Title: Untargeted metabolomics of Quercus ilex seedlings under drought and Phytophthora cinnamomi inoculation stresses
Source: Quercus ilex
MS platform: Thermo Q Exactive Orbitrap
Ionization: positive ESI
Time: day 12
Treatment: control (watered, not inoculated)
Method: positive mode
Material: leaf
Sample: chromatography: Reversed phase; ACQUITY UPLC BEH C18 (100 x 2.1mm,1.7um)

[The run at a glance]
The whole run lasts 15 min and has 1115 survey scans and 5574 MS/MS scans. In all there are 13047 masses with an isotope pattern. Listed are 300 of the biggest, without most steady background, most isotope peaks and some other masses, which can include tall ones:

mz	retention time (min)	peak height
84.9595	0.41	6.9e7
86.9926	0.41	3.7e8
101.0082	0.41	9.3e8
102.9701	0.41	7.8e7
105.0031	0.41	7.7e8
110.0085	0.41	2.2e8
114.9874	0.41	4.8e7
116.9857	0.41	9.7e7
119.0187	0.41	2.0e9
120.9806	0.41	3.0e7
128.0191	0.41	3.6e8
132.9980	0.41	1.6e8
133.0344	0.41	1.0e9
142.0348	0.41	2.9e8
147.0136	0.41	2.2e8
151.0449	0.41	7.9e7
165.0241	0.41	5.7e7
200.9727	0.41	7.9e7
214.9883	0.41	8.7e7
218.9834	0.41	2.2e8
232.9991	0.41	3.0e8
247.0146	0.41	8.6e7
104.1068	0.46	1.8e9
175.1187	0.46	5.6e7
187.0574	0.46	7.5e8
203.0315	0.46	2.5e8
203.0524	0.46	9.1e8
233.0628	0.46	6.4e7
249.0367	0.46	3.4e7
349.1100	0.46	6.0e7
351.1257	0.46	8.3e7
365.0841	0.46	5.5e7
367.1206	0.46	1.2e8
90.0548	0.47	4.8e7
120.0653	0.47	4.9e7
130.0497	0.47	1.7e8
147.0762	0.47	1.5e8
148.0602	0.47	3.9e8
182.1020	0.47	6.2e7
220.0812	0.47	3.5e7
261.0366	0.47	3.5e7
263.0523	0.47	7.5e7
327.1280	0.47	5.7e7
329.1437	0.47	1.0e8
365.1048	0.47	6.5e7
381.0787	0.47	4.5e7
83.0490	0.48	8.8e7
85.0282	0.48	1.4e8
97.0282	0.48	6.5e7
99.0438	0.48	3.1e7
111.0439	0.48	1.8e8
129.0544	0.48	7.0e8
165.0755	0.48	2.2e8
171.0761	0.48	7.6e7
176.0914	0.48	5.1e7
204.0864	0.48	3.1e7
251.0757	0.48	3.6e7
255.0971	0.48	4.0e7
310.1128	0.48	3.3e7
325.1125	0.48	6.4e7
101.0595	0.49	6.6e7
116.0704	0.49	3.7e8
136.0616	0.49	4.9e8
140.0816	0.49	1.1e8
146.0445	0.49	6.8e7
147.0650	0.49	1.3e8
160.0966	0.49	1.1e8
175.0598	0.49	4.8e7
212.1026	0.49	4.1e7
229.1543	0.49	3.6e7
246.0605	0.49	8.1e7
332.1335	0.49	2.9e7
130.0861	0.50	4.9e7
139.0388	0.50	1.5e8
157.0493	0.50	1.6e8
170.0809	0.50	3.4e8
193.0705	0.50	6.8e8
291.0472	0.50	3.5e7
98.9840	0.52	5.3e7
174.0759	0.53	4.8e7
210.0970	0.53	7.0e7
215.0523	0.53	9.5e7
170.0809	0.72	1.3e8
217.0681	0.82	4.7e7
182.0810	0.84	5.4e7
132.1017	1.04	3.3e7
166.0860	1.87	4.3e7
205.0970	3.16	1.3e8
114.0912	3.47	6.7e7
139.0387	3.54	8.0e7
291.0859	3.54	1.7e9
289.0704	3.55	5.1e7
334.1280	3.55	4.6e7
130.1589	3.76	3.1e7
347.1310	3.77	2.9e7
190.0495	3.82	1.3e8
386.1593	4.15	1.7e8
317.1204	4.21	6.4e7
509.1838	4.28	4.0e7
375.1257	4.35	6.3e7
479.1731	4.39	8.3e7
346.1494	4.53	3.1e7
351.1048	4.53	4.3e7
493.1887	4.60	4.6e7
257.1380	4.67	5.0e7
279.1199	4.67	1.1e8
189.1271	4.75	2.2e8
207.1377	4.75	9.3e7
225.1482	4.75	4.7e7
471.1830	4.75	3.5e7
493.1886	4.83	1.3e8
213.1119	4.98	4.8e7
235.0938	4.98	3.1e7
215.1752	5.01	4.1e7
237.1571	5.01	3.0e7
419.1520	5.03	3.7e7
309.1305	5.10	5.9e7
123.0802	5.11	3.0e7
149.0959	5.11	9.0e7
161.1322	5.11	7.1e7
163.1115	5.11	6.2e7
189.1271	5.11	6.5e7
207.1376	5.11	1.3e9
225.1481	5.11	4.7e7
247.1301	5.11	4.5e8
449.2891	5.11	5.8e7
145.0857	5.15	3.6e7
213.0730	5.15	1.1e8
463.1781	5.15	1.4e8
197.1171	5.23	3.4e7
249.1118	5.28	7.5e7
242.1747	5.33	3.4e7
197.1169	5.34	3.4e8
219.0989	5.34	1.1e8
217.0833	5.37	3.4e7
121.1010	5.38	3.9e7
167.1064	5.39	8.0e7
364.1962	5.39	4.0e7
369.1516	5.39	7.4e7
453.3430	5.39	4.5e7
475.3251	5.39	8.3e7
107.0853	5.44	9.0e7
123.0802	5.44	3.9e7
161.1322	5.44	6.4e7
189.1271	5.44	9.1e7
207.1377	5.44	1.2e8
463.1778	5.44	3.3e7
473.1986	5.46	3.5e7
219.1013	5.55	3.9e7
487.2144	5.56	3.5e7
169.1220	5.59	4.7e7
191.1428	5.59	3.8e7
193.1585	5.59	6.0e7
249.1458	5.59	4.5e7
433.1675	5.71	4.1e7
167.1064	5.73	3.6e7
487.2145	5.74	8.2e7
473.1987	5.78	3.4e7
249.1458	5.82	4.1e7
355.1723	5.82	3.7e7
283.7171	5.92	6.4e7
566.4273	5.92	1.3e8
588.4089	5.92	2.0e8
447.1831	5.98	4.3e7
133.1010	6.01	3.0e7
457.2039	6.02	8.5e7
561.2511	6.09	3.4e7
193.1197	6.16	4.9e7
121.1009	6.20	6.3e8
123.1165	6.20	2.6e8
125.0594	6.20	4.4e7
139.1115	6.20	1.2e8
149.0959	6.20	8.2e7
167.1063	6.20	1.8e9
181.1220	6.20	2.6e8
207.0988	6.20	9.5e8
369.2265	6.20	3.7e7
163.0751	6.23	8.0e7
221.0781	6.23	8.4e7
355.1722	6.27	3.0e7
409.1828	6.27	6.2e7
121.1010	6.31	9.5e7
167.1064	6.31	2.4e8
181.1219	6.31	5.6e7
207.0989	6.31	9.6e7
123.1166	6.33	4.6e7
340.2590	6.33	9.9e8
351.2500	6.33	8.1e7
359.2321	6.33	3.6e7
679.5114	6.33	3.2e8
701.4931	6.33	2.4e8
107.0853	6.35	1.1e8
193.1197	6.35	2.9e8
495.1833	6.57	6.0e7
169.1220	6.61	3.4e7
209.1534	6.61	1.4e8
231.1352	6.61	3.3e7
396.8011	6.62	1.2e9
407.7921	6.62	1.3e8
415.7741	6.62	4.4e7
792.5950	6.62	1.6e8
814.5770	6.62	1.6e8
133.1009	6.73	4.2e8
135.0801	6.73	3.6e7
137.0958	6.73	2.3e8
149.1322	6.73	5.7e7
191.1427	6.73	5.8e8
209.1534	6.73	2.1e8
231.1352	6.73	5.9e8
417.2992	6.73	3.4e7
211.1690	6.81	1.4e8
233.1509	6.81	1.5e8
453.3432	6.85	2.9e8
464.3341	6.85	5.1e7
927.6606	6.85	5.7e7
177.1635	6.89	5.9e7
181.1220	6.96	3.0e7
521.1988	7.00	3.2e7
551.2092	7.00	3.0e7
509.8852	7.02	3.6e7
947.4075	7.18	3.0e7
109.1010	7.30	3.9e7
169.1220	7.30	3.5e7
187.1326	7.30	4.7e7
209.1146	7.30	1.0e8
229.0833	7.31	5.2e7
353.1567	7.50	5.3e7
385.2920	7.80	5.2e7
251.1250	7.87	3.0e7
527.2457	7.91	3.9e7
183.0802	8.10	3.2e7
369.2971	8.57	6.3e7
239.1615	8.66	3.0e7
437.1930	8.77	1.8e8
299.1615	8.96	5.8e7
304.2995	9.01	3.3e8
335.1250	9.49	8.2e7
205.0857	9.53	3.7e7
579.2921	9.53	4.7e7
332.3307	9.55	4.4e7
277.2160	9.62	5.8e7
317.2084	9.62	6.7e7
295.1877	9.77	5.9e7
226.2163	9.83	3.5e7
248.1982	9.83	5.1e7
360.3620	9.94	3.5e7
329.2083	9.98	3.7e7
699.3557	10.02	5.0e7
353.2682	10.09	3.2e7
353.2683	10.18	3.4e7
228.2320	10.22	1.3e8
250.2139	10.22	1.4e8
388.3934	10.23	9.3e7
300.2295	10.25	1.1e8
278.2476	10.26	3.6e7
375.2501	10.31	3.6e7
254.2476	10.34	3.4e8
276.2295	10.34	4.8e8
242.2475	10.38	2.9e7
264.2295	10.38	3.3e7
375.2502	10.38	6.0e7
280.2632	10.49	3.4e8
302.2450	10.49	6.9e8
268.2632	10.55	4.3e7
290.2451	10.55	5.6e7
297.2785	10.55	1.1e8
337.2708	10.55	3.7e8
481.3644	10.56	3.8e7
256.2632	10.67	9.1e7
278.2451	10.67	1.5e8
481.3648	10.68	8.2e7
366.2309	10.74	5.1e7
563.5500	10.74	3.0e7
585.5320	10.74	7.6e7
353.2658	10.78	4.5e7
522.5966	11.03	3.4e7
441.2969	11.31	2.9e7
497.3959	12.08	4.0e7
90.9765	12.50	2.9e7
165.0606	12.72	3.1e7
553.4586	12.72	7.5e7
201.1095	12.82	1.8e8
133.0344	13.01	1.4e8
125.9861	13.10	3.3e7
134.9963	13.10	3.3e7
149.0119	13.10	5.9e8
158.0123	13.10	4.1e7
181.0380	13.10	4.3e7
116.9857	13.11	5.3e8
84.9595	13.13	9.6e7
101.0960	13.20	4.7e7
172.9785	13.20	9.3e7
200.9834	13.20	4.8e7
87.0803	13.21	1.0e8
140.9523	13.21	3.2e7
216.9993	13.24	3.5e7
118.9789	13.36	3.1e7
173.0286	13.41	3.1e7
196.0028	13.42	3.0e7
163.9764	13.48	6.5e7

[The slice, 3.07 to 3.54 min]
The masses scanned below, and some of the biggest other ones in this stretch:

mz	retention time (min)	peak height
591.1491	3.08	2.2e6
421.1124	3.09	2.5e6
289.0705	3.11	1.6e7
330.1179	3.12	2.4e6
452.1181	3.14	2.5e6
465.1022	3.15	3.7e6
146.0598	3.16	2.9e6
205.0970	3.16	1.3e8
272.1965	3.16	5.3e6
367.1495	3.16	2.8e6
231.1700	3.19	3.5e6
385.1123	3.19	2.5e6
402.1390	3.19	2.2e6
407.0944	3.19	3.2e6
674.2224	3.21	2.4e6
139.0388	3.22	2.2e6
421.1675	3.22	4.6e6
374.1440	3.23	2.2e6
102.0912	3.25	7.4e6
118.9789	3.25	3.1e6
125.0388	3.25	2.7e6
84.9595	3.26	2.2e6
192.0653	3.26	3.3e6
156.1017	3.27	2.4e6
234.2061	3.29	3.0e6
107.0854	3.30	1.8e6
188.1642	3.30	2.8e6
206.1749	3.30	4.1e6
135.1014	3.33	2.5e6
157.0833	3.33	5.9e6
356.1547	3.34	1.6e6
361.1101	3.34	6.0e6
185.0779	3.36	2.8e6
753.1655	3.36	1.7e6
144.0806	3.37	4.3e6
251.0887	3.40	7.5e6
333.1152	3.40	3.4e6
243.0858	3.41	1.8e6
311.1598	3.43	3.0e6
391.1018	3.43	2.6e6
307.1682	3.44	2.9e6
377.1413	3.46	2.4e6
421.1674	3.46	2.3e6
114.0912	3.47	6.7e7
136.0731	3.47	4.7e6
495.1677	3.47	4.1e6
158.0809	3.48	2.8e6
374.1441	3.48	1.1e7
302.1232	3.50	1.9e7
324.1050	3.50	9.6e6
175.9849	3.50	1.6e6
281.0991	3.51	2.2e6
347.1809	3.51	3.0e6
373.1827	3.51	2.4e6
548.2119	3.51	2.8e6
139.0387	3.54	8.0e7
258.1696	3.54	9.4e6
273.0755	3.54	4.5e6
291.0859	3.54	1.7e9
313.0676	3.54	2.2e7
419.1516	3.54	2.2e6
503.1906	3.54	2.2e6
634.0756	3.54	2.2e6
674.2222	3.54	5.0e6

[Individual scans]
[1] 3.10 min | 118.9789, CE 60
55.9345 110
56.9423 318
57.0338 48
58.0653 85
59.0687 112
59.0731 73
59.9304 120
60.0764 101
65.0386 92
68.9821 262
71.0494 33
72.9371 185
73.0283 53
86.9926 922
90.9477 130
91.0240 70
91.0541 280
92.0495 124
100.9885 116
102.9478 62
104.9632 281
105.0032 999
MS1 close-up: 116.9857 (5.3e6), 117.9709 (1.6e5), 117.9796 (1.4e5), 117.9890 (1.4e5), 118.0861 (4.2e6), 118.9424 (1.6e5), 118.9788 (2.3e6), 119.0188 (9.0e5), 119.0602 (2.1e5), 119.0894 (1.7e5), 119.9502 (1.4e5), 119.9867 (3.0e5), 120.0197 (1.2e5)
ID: Losses from the precursor: C2H4 to 90.9477, C2H6O to 72.9371.

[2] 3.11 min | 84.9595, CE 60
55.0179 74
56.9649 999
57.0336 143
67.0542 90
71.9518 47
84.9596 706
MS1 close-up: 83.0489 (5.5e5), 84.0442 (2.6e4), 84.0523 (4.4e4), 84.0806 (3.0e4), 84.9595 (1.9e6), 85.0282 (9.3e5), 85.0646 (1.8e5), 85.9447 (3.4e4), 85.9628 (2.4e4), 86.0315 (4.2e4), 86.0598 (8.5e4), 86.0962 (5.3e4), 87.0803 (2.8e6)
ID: Reads as inorganic or metal-containing ion.

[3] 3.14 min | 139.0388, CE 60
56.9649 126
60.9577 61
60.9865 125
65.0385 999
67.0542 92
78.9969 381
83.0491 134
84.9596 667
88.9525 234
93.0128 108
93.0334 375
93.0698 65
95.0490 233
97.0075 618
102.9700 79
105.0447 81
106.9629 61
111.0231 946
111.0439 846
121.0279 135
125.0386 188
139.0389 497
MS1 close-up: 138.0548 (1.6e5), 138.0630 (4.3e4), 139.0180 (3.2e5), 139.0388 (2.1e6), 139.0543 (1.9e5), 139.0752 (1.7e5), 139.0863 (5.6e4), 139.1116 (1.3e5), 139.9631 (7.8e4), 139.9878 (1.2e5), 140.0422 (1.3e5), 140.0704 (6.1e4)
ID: Tentative composition C7H7O3+. Some main peaks are unassigned, so the spectrum may be mixed.

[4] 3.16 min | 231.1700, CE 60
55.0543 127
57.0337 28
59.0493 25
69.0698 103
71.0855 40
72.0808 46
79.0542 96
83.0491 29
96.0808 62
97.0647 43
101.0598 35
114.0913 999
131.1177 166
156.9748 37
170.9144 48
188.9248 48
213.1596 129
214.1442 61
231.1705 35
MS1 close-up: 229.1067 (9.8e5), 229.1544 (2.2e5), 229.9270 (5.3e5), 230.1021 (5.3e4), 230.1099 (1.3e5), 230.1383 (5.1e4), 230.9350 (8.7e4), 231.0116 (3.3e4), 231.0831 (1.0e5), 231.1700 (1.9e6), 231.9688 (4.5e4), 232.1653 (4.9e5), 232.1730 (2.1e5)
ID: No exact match. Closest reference: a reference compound, CCCC(=O)NCCCCCC(=O)O ([M+H]+ 202.1438), shifted by +29.0265 (+CH3N). Likely C11H22N2O3, observed as [M+H]+. The scaffold is a hypothesis.
Annotated peaks:
231.1705: precursor
114.0913: C6H12NO+ (loss of C5H11NO2)
97.0647: C6H9O+ (loss of C5H14N2O2)
96.0808: C6H10N+ (loss of C5H13NO3)
79.0542: C6H7+
72.0808: C4H10N+ (loss of C7H13NO3)
69.0698: C5H9+ (loss of C6H14N2O3)
55.0543: C4H7+ (loss of C7H16N2O3)

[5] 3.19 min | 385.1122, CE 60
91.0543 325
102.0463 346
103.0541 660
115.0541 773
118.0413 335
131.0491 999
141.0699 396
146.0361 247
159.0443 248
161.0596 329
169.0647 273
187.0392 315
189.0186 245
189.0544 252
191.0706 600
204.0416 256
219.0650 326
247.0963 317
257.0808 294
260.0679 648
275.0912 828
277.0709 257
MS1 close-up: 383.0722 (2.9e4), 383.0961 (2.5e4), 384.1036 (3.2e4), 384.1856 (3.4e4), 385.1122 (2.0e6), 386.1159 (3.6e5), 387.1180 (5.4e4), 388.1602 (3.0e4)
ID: Tentative composition C17H21O10+.
Annotated peaks:
277.0709: C14H13O6+ (loss of C3H8O4)
275.0912: C15H15O5+ (loss of C2H6O5)
260.0679: C14H12O5+•
257.0808: C15H13O4+
247.0963: C14H15O4+ (loss of C3H6O6)
219.0650: C12H11O4+ (loss of C5H10O6)
204.0416: C11H8O4+•
191.0706: C11H11O3+ (loss of C6H10O7)
189.0544: C11H9O3+ (loss of C6H12O7)
187.0392: C11H7O3+ (loss of C6H14O7)
169.0647: C12H9O+
161.0596: C10H9O2+
159.0443: C10H7O2+
146.0361: C9H6O2+•
141.0699: C11H9+
131.0491: C9H7O+
118.0413: C8H6O+•
115.0541: C9H7+
103.0541: C8H7+
102.0463: C8H6+•
91.0543: C7H7+

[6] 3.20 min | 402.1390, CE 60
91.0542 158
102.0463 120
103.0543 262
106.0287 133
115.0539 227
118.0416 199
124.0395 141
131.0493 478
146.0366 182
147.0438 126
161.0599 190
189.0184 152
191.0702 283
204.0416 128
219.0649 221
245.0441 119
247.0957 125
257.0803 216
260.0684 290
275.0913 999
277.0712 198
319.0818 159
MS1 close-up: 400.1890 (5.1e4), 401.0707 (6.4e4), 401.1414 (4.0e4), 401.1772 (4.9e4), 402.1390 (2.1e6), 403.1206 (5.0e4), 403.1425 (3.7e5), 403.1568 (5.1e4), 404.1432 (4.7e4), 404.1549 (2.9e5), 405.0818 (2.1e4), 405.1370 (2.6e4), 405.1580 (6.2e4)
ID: Elutes with scan 5, and the two masses fit one molecule, C17H20O10, as [M+H]+ there and [M+NH4]+ here. The ion is then C17H24NO10+.
Annotated peaks:
319.0818: C16H15O7+
277.0712: C14H13O6+
275.0913: C15H15O5+
260.0684: C14H12O5+•
257.0803: C15H13O4+
247.0957: C14H15O4+ (loss of C3H9NO6)
219.0649: C12H11O4+ (loss of C5H13NO6)
204.0416: C11H8O4+•
191.0702: C11H11O3+
161.0599: C10H9O2+
147.0438: C9H7O2+
146.0366: C9H6O2+•
131.0493: C9H7O+
118.0416: C8H6O+•
115.0539: C9H7+
103.0543: C8H7+
102.0463: C8H6+•
91.0542: C7H7+

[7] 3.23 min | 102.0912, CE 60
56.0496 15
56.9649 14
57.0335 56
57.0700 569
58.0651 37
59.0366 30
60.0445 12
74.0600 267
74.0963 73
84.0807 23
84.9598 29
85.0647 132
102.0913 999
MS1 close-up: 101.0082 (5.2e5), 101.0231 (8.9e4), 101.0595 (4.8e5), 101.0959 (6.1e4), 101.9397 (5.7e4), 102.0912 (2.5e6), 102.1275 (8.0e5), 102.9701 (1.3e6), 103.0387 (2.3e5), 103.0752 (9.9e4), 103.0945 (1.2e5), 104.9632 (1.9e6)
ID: The ion is C5H12NO+.
Annotated peaks:
102.0913: precursor
85.0647: C5H9O+ (loss of NH3)
84.0807: C5H10N+ (loss of H2O)
74.0963: C4H12N+ (loss of CO)
74.0600: C3H8NO+ (loss of C2H4)
58.0651: C3H8N+ (loss of C2H4O)
57.0700: C4H9+ (loss of CH3NO)
57.0335: C3H5O+ (loss of C2H7N)

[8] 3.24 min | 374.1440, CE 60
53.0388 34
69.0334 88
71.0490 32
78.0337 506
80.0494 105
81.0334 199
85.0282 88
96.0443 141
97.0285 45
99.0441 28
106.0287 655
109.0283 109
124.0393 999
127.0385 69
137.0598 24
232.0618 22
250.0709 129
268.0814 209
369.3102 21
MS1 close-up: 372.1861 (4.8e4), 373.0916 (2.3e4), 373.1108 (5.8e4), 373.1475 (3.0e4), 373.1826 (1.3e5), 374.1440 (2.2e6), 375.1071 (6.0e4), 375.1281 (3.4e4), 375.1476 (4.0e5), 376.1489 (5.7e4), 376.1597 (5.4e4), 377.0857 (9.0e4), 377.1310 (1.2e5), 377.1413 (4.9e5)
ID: The ion is C16H24NO9+.
Annotated peaks:
268.0814: C12H14NO6+ (loss of C4H10O3)
127.0385: C6H7O3+
124.0393: C6H6NO2+
109.0283: C6H5O2+
106.0287: C6H4NO+
97.0285: C5H5O2+
96.0443: C5H6NO+
85.0282: C4H5O2+
81.0334: C5H5O+
80.0494: C5H6N+
78.0337: C5H4N+
69.0334: C4H5O+

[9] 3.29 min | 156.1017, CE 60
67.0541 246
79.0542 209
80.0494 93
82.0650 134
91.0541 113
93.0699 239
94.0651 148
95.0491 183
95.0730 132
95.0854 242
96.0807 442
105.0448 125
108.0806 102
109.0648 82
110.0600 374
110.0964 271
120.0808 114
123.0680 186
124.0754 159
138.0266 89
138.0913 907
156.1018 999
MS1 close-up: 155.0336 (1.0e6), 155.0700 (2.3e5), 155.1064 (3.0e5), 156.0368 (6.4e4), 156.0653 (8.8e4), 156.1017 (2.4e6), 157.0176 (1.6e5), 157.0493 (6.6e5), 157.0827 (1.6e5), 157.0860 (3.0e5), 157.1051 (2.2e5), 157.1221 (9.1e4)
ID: C8H14NO2+; most likely C8H13NO2 as [M+H]+. No structure assigned.
Annotated peaks:
156.1018: precursor
138.0913: C8H12NO+ (loss of H2O)
124.0754: C7H10NO+ (loss of CH4O)
123.0680: C7H9NO+•
120.0808: C8H10N+ (loss of 2 H2O)
110.0964: C7H12N+ (loss of CH2O2)
110.0600: C6H8NO+ (loss of C2H6O)
109.0648: C7H9O+ (loss of CH5NO)
108.0806: C7H10N+ (loss of CH4O2)
96.0807: C6H10N+ (loss of C2H4O2)
95.0854: C7H11+ (loss of CH3NO2)
95.0491: C6H7O+ (loss of C2H7NO)
94.0651: C6H8N+ (loss of C2H6O2)
93.0699: C7H9+ (loss of CH5NO2)
91.0541: C7H7+
82.0650: C5H8N+ (loss of C3H6O2)
80.0494: C5H6N+ (loss of C3H8O2)
79.0542: C6H7+ (loss of C2H7NO2)
67.0541: C5H7+ (loss of C3H7NO2)

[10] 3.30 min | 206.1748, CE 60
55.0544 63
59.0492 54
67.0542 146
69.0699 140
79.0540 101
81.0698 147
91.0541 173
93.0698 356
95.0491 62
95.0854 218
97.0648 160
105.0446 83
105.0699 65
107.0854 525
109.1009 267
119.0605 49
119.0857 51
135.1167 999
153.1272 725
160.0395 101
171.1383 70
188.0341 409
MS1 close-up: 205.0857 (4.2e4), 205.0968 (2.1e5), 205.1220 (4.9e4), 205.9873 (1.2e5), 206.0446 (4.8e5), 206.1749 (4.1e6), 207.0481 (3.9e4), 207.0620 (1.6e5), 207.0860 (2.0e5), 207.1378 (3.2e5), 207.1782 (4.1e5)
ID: C10H24NO3+; most likely C10H20O3 as [M+NH4]+. No structure assigned.
Chance of each structure for C10H20O3 [M+NH4]+:
p-Menthane-1,2,8-triol, CC(C)(O)C1CCC(C)(O)C(O)C1, p=11%
other, p=89%
Annotated peaks:
171.1383: C10H19O2+ (loss of H2O + NH3)
153.1272: C10H17O+ (loss of 2 H2O + NH3)
135.1167: C10H15+
109.1009: C8H13+
107.0854: C8H11+
105.0699: C8H9+
97.0648: C6H9O+
95.0854: C7H11+
95.0491: C6H7O+
93.0698: C7H9+
91.0541: C7H7+
81.0698: C6H9+
79.0540: C6H7+
69.0699: C5H9+
67.0542: C5H7+
59.0492: C3H7O+ (loss of C7H17NO2)
55.0544: C4H7+

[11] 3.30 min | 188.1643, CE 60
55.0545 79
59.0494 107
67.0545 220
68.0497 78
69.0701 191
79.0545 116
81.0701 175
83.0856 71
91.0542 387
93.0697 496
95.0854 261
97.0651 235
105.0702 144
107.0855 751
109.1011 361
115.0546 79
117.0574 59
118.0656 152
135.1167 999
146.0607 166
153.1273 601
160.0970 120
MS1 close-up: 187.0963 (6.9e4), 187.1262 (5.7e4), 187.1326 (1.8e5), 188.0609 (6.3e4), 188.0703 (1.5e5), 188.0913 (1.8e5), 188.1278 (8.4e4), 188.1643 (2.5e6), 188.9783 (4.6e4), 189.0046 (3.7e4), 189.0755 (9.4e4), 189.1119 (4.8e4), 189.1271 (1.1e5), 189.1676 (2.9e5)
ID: C10H22NO2+; most likely C10H18O2 as [M+NH4]+. No structure assigned.
Chance of each structure for C10H18O2 [M+NH4]+:
2-exo-hydroxy-1,8-cineole, CC1(C)OC2(C)CCC1CC2O, p=11%
Sobrerol, CC1=CCC(C(C)(C)O)CC1O, p=11%
other, p=78%
Annotated peaks:
153.1273: C10H17O+ (loss of H2O + NH3)
135.1167: C10H15+ (loss of 2 H2O + NH3)
109.1011: C8H13+
107.0855: C8H11+
97.0651: C6H9O+
95.0854: C7H11+
93.0697: C7H9+
91.0542: C7H7+
83.0856: C6H11+ (loss of C4H11NO2)
81.0701: C6H9+
79.0545: C6H7+
69.0701: C5H9+ (loss of C5H13NO2)
67.0545: C5H7+
59.0494: C3H7O+ (loss of C7H15NO)
55.0545: C4H7+ (loss of C6H15NO2)

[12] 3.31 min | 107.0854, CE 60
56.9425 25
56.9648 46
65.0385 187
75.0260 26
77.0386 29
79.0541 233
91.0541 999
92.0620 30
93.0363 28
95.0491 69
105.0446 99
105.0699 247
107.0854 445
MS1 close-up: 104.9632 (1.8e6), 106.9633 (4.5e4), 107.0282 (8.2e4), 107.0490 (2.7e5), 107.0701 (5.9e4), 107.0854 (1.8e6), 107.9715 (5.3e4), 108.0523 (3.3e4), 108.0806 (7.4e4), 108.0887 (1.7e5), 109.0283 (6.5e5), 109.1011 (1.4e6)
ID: The ion is C8H11+.
Chance of each structure for C8H12O [M+H-H2O]+:
2,5-dimethylcyclohexa-2,4-dien-1-ol, CC1=CC=C(C)C(O)C1, p=7%
1,5-dimethylcyclohexa-2,4-dien-1-ol, CC1=CC=CC(C)(O)C1, p=6%
1,4-dimethylcyclohexa-2,4-dien-1-ol, CC1=CCC(C)(O)C=C1, p=5%
other, p=82%
Annotated peaks:
107.0854: precursor
91.0541: C7H7+ (loss of CH4)
79.0541: C6H7+ (loss of C2H4)
65.0385: C5H5+ (loss of C3H6)

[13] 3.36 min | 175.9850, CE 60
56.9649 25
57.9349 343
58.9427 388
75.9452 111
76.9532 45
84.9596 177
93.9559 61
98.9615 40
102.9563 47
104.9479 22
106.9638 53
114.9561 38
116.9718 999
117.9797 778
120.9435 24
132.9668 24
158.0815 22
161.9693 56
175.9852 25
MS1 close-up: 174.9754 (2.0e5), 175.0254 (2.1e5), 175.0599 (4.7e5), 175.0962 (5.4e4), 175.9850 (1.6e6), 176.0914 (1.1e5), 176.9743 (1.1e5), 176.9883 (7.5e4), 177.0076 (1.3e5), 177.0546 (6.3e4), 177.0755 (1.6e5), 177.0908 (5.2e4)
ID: Reads as inorganic or metal-containing ion.

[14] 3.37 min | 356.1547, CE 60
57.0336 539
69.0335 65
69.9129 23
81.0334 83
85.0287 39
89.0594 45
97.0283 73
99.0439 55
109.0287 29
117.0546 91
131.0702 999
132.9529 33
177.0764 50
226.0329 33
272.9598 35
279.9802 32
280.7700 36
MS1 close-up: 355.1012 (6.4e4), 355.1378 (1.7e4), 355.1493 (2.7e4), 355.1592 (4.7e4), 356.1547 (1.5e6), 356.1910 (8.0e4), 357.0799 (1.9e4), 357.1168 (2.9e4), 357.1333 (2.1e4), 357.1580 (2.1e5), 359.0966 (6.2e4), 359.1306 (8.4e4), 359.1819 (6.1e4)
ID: The ion is C13H26NO10+.
Annotated peaks:
177.0764: C7H13O5+ (loss of C6H13NO5)
131.0702: C6H11O3+
117.0546: C5H9O3+
99.0439: C5H7O2+
97.0283: C5H5O2+
89.0594: C4H9O2+
81.0334: C5H5O+
69.0335: C4H5O+
57.0336: C3H5O+

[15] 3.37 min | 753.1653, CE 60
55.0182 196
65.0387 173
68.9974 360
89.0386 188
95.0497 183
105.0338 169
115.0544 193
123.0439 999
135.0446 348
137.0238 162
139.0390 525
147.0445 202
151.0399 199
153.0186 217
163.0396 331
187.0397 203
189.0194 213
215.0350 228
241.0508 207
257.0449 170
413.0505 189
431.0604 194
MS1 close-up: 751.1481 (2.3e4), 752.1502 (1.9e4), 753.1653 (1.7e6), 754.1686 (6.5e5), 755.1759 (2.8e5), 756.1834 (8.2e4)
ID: Tentative composition C36H33O18+.
Annotated peaks:
431.0604: C20H15O11+
413.0505: C20H13O10+
257.0449: C14H9O5+
187.0397: C11H7O3+
163.0396: C9H7O3+
153.0186: C7H5O4+
147.0445: C9H7O2+
139.0390: C7H7O3+
137.0238: C7H5O3+
135.0446: C8H7O2+
123.0439: C7H7O2+
115.0544: C9H7+
105.0338: C7H5O+
95.0497: C6H7O+
89.0386: C7H5+
68.9974: C3HO2+
65.0387: C5H5+
55.0182: C3H3O+

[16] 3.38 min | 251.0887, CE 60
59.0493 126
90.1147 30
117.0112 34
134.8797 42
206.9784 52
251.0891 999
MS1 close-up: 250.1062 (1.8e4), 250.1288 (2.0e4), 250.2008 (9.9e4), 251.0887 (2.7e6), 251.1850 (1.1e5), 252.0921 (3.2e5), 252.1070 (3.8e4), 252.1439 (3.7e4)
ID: The ion is C11H16NaO5+. This ion alone may not settle the call.

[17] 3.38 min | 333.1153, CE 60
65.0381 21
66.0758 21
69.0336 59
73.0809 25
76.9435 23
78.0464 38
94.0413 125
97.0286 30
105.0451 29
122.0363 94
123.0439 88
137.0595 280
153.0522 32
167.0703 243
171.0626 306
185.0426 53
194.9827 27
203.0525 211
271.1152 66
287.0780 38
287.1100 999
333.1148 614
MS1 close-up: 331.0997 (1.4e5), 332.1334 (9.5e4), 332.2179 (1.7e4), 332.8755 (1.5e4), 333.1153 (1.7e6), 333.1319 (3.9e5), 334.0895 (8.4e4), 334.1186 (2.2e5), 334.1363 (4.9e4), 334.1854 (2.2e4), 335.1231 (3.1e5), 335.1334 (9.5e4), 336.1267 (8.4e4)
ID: C12H22NaO9+; most likely C12H22O9 as [M+Na]+. No structure assigned. This ion alone may not settle the call.
Annotated peaks:
333.1148: precursor
287.1100: C11H20NaO7+ (loss of CH2O2)
271.1152: C11H20NaO6+ (loss of CH2O3)
203.0525: C6H12NaO6+ (loss of C6H10O3)
185.0426: C6H10NaO5+ (loss of C6H12O4)
171.0626: C6H12NaO4+ (loss of C6H10O5)
167.0703: C9H11O3+
137.0595: C8H9O2+
123.0439: C7H7O2+
94.0413: C6H6O+•
69.0336: C4H5O+

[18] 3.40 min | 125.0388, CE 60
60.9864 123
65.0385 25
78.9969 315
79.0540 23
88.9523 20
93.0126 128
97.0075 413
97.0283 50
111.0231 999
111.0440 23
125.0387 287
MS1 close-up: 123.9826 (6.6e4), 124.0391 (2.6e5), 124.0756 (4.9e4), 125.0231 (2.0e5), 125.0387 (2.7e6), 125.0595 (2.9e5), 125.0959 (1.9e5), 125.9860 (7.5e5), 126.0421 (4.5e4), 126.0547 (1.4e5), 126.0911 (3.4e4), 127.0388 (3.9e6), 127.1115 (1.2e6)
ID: Likely aluminium adduct ion: AlC2H10O4+.

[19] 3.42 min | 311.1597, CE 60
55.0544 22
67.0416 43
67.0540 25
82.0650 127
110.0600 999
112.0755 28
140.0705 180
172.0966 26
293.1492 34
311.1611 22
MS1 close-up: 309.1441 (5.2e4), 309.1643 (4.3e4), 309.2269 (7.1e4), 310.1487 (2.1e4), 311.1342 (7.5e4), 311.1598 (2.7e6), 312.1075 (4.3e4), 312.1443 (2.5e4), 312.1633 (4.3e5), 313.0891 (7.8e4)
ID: The ion is C15H23N2O5+.
Annotated peaks:
311.1611: precursor
140.0705: C7H10NO2+ (loss of C8H13NO3)
110.0600: C6H8NO+
82.0650: C5H8N+

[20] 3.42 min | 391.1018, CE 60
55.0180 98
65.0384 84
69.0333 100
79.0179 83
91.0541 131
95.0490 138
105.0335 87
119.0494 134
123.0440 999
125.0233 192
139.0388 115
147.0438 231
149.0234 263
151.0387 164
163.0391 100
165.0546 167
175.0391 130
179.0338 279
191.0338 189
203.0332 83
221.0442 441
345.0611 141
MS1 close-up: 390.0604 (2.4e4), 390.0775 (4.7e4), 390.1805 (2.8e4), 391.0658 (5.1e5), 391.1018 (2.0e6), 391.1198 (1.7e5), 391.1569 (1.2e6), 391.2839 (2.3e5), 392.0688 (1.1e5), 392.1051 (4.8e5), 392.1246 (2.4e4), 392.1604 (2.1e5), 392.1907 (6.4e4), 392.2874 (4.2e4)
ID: C19H19O9+; most likely C19H18O9 as [M+H]+. No structure assigned.
Annotated peaks:
345.0611: C17H13O8+ (loss of C2H6O)
221.0442: C11H9O5+ (loss of C8H10O4)
203.0332: C11H7O4+ (loss of C8H12O5)
191.0338: C10H7O4+
179.0338: C9H7O4+
175.0391: C10H7O3+
165.0546: C9H9O3+
163.0391: C9H7O3+
151.0387: C8H7O3+
149.0234: C8H5O3+
147.0438: C9H7O2+
139.0388: C7H7O3+
125.0233: C6H5O3+
123.0440: C7H7O2+
119.0494: C8H7O+
105.0335: C7H5O+
95.0490: C6H7O+
91.0541: C7H7+
79.0179: C5H3O+
69.0333: C4H5O+
65.0384: C5H5+
55.0180: C3H3O+

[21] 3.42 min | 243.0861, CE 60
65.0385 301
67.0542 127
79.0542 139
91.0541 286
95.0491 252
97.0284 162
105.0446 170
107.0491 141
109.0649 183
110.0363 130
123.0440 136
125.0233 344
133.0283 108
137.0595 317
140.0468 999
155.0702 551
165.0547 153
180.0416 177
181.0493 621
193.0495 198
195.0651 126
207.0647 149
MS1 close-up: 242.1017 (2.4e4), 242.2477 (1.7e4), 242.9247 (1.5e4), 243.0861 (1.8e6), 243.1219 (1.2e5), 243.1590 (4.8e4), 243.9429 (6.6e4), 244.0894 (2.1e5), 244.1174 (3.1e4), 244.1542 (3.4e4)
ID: C11H15O6+; most likely C11H14O6 as [M+H]+. No structure assigned.
Chance of each structure for C11H14O6 [M+H]+:
2,3-dihydroxy-1-(4-hydroxy-3,5-dimethoxyphenyl)propan-1-one, COc1cc(C(=O)C(O)CO)cc(OC)c1O, p=48%
methyl 2-hydroxy-2-(4-hydroxy-3,5-dimethoxyphenyl)acetate, COC(=O)C(O)c1cc(OC)c(O)c(OC)c1, p=3%
3,3-dihydroxy-1-(4-hydroxy-3,5-dimethoxyphenyl)propan-1-one, COc1cc(C(=O)CC(O)O)cc(OC)c1O, p=3%
other, p=46%
Annotated peaks:
207.0647: C11H11O4+ (loss of 2 H2O)
195.0651: C10H11O4+ (loss of CH4O2)
193.0495: C10H9O4+
181.0493: C9H9O4+ (loss of C2H6O2)
180.0416: C9H8O4+•
165.0547: C9H9O3+ (loss of C2H6O3)
155.0702: C8H11O3+ (loss of C3H4O3)
140.0468: C7H8O3+•
137.0595: C8H9O2+ (loss of C3H6O4)
133.0283: C8H5O2+
125.0233: C6H5O3+ (loss of C5H10O3)
123.0440: C7H7O2+ (loss of C4H8O4)
110.0363: C6H6O2+•
109.0649: C7H9O+ (loss of C4H6O5)
107.0491: C7H7O+ (loss of C4H8O5)
97.0284: C5H5O2+ (loss of C6H10O4)
95.0491: C6H7O+ (loss of C5H8O5)
91.0541: C7H7+ (loss of C4H8O6)
79.0542: C6H7+ (loss of C5H8O6)
67.0542: C5H7+ (loss of C6H8O6)
65.0385: C5H5+ (loss of C6H10O6)

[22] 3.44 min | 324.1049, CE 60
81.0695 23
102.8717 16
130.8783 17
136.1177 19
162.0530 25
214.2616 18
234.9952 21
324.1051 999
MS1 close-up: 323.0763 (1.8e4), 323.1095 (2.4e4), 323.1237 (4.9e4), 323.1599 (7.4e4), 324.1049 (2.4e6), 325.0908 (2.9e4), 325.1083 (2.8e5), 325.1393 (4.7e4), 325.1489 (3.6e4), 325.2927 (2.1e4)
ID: The ion is C13H19NNaO7+. This ion alone may not settle the call.

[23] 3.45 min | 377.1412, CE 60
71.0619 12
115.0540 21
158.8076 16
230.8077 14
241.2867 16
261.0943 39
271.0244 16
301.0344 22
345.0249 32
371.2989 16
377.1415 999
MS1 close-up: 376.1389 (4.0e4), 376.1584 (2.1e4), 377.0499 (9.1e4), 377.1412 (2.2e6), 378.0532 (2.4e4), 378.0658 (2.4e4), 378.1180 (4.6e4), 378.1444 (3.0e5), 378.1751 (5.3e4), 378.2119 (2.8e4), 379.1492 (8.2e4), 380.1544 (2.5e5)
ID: The ion is C14H26NaO10+. This scan alone may not settle the call.

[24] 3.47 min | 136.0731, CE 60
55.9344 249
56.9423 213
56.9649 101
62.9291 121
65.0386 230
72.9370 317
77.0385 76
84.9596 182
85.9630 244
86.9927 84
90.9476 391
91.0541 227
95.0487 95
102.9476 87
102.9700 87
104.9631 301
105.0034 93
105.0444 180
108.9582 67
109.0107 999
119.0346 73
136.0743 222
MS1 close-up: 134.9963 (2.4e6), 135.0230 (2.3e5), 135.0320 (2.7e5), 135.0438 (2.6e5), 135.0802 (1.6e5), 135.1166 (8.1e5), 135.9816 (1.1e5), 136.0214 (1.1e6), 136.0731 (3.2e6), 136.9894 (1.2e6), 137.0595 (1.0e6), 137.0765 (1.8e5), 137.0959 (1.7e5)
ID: The ion is C6H11NNaO+. This ion alone may not settle the call.

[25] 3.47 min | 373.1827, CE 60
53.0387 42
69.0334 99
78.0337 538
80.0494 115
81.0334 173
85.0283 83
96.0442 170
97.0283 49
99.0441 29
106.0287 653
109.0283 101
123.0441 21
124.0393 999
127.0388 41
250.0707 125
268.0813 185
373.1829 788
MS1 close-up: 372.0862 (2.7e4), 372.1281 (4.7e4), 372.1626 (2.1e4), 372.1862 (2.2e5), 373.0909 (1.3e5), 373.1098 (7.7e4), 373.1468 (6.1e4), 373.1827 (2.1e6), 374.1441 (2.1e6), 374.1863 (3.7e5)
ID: Low-mass fragments fit 124.0393 C6H6NO2+, 109.0283 C6H5O2+, 96.0442 C5H6NO+, 85.0283 C4H5O2+, 81.0334 C5H5O+, 80.0494 C5H6N+, 78.0337 C5H4N+, 69.0334 C4H5O+.

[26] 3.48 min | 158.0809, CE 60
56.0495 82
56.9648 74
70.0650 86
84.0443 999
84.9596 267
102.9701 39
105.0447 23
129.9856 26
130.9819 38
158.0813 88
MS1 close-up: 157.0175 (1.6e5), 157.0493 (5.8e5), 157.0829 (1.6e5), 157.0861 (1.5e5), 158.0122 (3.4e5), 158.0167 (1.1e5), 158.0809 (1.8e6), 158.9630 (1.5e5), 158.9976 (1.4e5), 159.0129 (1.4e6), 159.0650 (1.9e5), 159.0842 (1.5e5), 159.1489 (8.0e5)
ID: C7H12NO3+; most likely C7H11NO3 as [M+H]+. No structure assigned.
Annotated peaks:
158.0813: precursor
84.0443: C4H6NO+ (loss of C3H6O2)
70.0650: C4H8N+ (loss of C3H4O3)
56.0495: C3H6N+ (loss of C4H6O3)

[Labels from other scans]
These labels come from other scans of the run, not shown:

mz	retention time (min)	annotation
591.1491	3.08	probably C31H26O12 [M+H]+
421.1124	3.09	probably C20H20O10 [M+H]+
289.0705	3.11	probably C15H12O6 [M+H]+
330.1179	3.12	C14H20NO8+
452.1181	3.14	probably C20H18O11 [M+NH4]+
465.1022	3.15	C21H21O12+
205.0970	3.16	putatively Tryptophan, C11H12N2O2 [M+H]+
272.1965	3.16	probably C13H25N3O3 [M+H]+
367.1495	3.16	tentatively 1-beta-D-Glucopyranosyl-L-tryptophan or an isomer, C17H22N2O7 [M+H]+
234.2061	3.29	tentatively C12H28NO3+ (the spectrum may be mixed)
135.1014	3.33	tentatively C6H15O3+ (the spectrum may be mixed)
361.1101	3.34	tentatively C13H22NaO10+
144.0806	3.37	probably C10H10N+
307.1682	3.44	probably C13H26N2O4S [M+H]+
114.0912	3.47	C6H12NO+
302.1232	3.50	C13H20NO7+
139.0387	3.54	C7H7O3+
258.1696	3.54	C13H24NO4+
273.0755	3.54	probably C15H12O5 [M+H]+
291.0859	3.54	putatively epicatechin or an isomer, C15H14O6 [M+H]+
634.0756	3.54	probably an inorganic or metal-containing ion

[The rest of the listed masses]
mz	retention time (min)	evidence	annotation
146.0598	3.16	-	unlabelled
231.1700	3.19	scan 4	probably C11H22N2O3 [M+H]+
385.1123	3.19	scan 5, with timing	probably [M+H]+ of the molecule that gives 402.1390 (C17H20O10)
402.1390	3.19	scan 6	probably C17H20O10 [M+NH4]+
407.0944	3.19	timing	probably [M+Na]+ of the molecule that gives 402.1390 (C17H20O10)
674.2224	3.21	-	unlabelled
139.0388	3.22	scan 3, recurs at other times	tentatively C7H7O3+ (the spectrum may be mixed) (perhaps background, or a peak's tail)
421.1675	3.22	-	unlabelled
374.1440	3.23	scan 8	C16H24NO9+
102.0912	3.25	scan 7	C5H12NO+
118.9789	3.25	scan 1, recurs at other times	unlabelled (perhaps background, or a peak's tail)
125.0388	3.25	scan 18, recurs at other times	probably an aluminium adduct ion (perhaps background, or a peak's tail)
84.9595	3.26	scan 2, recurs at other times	probably an inorganic or metal-containing ion (perhaps background, or a peak's tail)
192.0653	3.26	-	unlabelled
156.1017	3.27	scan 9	probably C8H13NO2 [M+H]+
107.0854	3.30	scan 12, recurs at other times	C8H11+ (perhaps background, or a peak's tail)
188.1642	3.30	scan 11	probably C10H18O2 [M+NH4]+
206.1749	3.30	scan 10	probably C10H20O3 [M+NH4]+
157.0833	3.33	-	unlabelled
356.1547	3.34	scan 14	C13H26NO10+
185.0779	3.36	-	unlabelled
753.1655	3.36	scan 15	tentatively C36H33O18+
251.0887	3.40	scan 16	probably C11H16NaO5+
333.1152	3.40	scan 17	probably C12H22O9 [M+Na]+
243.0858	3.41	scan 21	probably C11H14O6 [M+H]+
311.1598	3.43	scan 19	C15H23N2O5+
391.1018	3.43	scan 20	probably C19H18O9 [M+H]+
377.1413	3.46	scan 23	probably C14H26NaO10+
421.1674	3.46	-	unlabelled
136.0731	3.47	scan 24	probably C6H11NNaO+
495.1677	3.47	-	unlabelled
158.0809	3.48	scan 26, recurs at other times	probably C7H11NO3 [M+H]+ (perhaps background, or a peak's tail)
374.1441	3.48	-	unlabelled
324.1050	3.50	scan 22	probably C13H19NNaO7+
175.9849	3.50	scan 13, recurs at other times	probably an inorganic or metal-containing ion (perhaps background, or a peak's tail)
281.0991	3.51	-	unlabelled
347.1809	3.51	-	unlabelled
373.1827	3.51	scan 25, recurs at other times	unlabelled (perhaps background, or a peak's tail)
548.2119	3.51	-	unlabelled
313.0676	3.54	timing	probably [M+Na]+ of the molecule that gives 291.0859 (putatively epicatechin or an isomer)
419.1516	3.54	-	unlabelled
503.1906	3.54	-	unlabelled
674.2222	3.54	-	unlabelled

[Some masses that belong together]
- At 3.19 min, 3 masses probably come from one molecule, C17H20O10: 402.1390 [M+NH4]+, 385.1123 [M+H]+ and 407.0944 [M+Na]+.
- At 3.54 min, 2 masses probably come from one molecule, putatively epicatechin or an isomer (C15H14O6): 291.0859 [M+H]+ and 313.0676 [M+Na]+.